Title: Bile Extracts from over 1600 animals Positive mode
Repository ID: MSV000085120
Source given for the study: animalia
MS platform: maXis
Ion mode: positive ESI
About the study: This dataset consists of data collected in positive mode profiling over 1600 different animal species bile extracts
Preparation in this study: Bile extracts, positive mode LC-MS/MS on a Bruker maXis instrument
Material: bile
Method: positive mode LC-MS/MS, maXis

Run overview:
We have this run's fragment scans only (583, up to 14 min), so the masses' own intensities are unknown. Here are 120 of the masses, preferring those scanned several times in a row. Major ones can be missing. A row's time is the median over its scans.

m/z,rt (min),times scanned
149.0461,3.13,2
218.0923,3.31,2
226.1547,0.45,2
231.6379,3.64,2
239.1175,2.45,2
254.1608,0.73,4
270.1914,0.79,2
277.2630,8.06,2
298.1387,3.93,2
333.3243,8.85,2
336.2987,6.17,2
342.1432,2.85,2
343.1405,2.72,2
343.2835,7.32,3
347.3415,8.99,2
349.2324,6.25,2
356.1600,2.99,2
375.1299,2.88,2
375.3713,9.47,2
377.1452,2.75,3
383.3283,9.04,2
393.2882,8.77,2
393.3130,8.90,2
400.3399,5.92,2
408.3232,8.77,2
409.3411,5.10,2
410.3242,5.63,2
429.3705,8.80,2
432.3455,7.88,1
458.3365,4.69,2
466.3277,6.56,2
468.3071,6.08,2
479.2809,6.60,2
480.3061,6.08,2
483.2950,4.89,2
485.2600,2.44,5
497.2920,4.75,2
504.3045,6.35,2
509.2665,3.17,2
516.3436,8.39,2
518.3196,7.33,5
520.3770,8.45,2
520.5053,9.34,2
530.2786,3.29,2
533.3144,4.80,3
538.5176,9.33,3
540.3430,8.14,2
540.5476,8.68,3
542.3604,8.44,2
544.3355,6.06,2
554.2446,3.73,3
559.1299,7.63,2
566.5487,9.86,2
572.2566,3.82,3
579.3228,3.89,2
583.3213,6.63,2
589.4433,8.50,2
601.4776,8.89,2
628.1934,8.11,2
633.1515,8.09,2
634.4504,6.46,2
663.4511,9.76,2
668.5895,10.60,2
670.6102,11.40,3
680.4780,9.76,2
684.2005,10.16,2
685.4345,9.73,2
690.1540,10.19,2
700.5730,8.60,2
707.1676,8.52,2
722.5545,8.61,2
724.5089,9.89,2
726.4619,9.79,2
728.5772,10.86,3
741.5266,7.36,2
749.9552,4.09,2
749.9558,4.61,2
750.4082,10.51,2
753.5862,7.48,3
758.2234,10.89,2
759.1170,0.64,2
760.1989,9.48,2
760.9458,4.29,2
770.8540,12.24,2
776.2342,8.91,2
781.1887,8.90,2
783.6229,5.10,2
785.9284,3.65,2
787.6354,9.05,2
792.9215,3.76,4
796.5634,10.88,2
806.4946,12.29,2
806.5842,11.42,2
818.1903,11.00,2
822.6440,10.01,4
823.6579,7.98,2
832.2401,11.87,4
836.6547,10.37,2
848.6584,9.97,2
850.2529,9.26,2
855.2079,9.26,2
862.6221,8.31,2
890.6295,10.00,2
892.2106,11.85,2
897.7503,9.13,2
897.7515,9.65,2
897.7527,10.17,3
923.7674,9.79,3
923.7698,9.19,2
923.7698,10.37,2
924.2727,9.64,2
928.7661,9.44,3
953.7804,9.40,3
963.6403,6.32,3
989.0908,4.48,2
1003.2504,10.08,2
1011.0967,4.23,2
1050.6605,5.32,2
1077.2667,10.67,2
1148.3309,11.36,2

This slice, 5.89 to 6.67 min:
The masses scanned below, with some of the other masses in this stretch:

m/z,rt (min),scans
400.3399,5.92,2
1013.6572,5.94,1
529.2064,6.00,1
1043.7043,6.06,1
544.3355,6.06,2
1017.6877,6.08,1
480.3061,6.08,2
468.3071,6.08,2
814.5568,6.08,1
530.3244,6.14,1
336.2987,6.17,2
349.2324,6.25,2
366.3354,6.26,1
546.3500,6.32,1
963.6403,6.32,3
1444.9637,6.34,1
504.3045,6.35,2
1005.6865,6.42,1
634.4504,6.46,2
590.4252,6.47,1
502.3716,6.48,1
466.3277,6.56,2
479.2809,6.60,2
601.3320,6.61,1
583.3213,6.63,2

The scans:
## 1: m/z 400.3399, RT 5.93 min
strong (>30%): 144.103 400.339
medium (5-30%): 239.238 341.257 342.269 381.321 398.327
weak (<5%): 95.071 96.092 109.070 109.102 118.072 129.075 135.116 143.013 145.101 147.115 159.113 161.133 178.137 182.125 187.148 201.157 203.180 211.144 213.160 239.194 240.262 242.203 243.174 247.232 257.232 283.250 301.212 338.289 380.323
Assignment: Best ion formula, uncertain: C23H46NO4+.

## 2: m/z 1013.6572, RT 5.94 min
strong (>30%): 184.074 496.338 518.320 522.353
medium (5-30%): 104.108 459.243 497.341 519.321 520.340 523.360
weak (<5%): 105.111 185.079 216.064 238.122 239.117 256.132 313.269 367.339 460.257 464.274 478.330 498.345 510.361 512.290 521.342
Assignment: The ion is C48H100N2NaO14P2+.

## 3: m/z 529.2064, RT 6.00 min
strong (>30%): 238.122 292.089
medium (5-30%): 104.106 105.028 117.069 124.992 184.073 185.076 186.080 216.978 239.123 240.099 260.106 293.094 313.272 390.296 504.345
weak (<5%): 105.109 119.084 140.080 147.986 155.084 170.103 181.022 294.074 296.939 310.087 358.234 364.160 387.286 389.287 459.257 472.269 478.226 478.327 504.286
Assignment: Peaks explained: 240.099 C13H15NNaO2+, 104.106 C5H14NO+. [M+Na]+ of C32H30N2O4, probably Asperphenamate, O=C(NC(COC(=O)C(Cc1ccccc1)NC(=O)c1ccccc1)Cc1ccccc1)c1ccccc1.
Candidates for C32H30N2O4 [M+Na]+, with the chance of each: Asperphenamate, O=C(NC(COC(=O)C(Cc1ccccc1)NC(=O)c1ccccc1)Cc1ccccc1)c1ccccc1, p=0.85; not listed, p=0.15

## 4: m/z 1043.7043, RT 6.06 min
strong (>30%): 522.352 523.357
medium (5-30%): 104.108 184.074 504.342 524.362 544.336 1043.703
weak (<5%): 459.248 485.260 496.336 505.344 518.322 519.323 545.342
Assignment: The ion is C52H105N2O14P2+. Much of the strong signal is not assigned to this ion.

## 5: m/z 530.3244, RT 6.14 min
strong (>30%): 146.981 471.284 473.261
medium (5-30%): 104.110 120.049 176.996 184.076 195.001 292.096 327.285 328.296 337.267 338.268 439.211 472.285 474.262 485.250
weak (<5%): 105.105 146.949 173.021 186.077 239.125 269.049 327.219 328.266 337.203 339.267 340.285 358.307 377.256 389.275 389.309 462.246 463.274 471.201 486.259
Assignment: The ion is C27H49NO7P+. A better scan would help confirm this.

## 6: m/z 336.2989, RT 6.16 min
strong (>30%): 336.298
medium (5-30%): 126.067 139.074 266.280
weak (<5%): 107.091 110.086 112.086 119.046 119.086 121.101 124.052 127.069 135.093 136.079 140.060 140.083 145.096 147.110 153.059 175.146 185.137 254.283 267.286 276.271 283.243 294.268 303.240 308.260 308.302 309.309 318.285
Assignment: Best ion formula, uncertain: C20H38N3O+. A better scan would help confirm this.

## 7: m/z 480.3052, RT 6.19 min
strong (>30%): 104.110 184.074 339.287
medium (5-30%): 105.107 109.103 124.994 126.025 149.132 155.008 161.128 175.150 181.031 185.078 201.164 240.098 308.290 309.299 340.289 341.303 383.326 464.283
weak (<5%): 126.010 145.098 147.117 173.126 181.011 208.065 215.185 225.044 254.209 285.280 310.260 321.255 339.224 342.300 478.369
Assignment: Neutral losses: C2H8NO4P to 339.287. Best ion formula, uncertain: C23H47NO7P+.

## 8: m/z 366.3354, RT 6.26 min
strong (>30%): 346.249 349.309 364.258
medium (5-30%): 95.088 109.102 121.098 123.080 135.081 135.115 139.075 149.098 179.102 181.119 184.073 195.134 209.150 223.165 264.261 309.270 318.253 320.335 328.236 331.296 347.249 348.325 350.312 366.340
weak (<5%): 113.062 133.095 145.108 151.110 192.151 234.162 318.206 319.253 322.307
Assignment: Neutral losses: NH3 to 349.309. Peaks explained: 349.309 C23H41O2+, 348.325 C23H42NO+, 139.075 C8H11O2+, 109.102 C8H13+. Best ion formula, uncertain: C23H44NO2+. Much of the strong signal is not assigned to this ion.

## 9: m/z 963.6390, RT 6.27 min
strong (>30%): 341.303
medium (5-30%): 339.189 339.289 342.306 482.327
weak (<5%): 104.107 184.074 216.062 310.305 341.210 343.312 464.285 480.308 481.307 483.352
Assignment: Best ion formula, uncertain: C46H97N2O14P2+.

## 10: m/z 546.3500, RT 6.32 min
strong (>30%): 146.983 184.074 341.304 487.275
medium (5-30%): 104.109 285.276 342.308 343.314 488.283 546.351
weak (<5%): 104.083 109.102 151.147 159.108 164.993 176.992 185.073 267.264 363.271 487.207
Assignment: Neutral losses: C3H9N to 487.275. Likely the lipid LPC 18:0 (C26H54NO7P, [M+Na]+).

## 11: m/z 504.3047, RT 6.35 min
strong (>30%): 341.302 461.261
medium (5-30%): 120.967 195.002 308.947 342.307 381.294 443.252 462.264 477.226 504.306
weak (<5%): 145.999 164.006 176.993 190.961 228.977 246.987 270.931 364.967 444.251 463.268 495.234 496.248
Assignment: Fragment formulas: 461.261 C21H43NaO7P+, 341.302 C21H41O3+, 195.002 C3H9NaO6P+. Tentative: LPE 18:0 (C23H48NO7P, [M+Na]+).

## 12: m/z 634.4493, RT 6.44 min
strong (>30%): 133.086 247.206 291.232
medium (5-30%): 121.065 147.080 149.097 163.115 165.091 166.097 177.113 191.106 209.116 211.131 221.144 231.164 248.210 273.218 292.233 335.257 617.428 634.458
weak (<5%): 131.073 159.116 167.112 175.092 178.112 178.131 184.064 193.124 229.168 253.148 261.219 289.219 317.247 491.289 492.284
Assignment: Assigned ions: 291.232 C19H31O2+, 247.206 C17H27O+, 133.086 C6H13O3+. Tentatively Nonoxynol-9, CCCCCCCCCc1ccc(OCCOCCOCCOCCOCCOCCOCCOCCOCCO)cc1 (C33H60O10, [M+NH4]+).
Candidates for C33H60O10 [M+NH4]+, with the chance of each: Nonoxynol-9, CCCCCCCCCc1ccc(OCCOCCOCCOCCOCCOCCOCCOCCOCCO)cc1, p=0.53; CCC(C)CCC(CC)c1ccc(OCCOCCOCCOCCOCCOCCOCCOCCOCCO)cc1, p=0.07; CCC(C)CC(C)(CC)c1ccc(OCCOCCOCCOCCOCCOCCOCCOCCOCCO)cc1, p=0.06; CCCCCCC(C)(C)c1ccc(OCCOCCOCCOCCOCCOCCOCCOCCOCCO)cc1, p=0.05; not listed, p=0.29

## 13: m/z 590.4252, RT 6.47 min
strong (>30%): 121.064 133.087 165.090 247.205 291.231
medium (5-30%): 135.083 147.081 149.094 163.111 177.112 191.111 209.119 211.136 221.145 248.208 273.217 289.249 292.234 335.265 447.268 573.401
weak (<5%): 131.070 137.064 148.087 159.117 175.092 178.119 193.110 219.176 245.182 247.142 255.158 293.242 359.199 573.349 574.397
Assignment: Fragment formulas: 291.231 C19H31O2+, 247.205 C17H27O+, 165.090 C10H13O2+. [M+NH4]+ of C31H56O9; a weak lead is CCCCCCCCCc1ccc(OCCOCCOCCOCCOCCOCCOCCOCCO)cc1 or something close to it.
Candidates for C31H56O9 [M+NH4]+, with the chance of each: CCCCCCC(C)(C)c1ccc(OCCOCCOCCOCCOCCOCCOCCOCCO)cc1, p=0.19; CCCCCCCCCc1ccc(OCCOCCOCCOCCOCCOCCOCCOCCO)cc1, p=0.19; not listed, p=0.62

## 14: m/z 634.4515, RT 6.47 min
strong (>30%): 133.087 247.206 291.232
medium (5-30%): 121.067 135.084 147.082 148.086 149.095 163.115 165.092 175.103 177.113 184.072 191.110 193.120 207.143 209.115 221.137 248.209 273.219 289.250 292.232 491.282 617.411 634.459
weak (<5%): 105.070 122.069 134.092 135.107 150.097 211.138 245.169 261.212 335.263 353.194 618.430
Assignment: Tentatively Nonoxynol-9, CCCCCCCCCc1ccc(OCCOCCOCCOCCOCCOCCOCCOCCOCCO)cc1 (C33H60O10, [M+NH4]+). Likely class: Phenol ethers.
Candidates for C33H60O10 [M+NH4]+, with the chance of each: Nonoxynol-9, CCCCCCCCCc1ccc(OCCOCCOCCOCCOCCOCCOCCOCCOCCO)cc1, p=0.51; CCC(C)CCC(CC)c1ccc(OCCOCCOCCOCCOCCOCCOCCOCCOCCO)cc1, p=0.07; CCC(C)CC(C)(CC)c1ccc(OCCOCCOCCOCCOCCOCCOCCOCCOCCO)cc1, p=0.06; CCCCCCC(C)(C)c1ccc(OCCOCCOCCOCCOCCOCCOCCOCCOCCO)cc1, p=0.05; not listed, p=0.31

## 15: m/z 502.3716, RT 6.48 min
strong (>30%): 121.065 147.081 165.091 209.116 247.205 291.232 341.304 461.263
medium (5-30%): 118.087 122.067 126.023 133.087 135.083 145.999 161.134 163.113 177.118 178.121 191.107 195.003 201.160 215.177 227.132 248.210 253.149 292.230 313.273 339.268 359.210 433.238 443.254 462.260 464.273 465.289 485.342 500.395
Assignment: Assigned ions: 247.205 C17H27O+, 165.091 C10H13O2+, 147.081 C10H11O+, 121.065 C8H9O+. Best ion formula, uncertain: C27H52NO7+.
Candidates for C27H48O7 [M+NH4]+, with the chance of each: CCCCCCCCCc1ccc(OCCOCCOCCOCCOCCOCCO)cc1, p=0.40; CCCCCCCCCc1ccccc1OCCOCCOCCOCCOCCOCCO, p=0.14; not listed, p=0.46

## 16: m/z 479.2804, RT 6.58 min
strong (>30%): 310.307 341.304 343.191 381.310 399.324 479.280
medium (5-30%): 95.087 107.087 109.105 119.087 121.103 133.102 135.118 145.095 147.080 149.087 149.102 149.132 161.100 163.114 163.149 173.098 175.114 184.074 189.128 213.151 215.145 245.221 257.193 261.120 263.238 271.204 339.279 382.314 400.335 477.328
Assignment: Neutral losses: SO3 to 399.324. Small ions: 163.149 C12H19+, 135.118 C10H15+, 133.102 C10H13+, 121.103 C9H13+, 107.087 C8H11+. No confident formula. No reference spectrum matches.

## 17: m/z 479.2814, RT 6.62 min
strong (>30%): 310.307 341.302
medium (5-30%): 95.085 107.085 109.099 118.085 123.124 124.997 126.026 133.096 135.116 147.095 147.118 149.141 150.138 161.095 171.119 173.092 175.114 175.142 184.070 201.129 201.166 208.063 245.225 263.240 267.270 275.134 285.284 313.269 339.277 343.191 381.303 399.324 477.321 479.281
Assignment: Neutral losses: SO3 to 399.324, H3PO4 to 381.303. Small ions: 149.141 C5H17N4O+, 133.096 C5H13N2O2+, 118.085 C5H12NO2+. No confident formula. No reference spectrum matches.

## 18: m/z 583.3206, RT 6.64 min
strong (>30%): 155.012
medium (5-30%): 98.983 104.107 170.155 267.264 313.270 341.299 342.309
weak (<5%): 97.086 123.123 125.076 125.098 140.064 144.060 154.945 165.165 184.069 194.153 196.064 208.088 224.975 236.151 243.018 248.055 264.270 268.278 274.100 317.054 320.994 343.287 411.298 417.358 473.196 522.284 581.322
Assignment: Likely the lipid LPI 18:0 (C27H53O12P, [M+H-H2O]+). A better scan would help confirm this.

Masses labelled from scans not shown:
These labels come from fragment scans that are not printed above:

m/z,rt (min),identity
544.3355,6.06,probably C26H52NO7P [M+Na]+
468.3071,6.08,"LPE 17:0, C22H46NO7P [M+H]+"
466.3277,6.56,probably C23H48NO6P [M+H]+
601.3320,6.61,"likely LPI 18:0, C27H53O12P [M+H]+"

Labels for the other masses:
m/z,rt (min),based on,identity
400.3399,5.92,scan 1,tentatively C23H46NO4+
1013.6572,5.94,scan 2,C48H100N2NaO14P2+
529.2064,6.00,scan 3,"likely Asperphenamate, C32H30N2O4 [M+Na]+"
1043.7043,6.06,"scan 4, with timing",probably [2M+H]+ of the molecule that gives 544.3355 (C26H52NO7P)
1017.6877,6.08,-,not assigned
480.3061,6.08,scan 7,tentatively C23H47NO7P+
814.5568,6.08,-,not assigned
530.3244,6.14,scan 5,probably C27H49NO7P+
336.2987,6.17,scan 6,tentatively C20H38N3O+
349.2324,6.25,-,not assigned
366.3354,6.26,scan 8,tentatively C23H44NO2+ (the spectrum may be mixed)
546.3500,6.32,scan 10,"likely LPC 18:0, C26H54NO7P [M+Na]+"
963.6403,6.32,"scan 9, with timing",probably [2M+H]+ of the molecule that gives 504.3045 (tentatively LPE 18:0 or an isomer)
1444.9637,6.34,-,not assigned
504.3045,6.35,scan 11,"tentatively LPE 18:0 or an isomer, C23H48NO7P [M+Na]+"
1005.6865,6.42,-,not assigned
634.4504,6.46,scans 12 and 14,"tentatively Nonoxynol-9, C33H60O10 [M+NH4]+, usually a lab contaminant"
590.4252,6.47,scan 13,"tentatively CCCCCCCCCc1ccc(OCCOCCOCCOCCOCCOCCOCCOCCO)cc1 or an isomer, C31H56O9 [M+NH4]+, usually a lab contaminant"
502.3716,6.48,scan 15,tentatively C27H52NO7+
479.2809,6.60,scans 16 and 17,not assigned
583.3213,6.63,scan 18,"likely LPI 18:0, C27H53O12P [M+H-H2O]+"

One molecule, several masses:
- At 6.06 min, 2 masses probably come from one molecule, C26H52NO7P: 544.3355 [M+Na]+ and 1043.7043 [2M+H]+.
- At 6.35 min, 2 masses probably come from one molecule, tentatively LPE 18:0 or an isomer (C23H48NO7P): 504.3045 [M+Na]+ and 963.6403 [2M+H]+.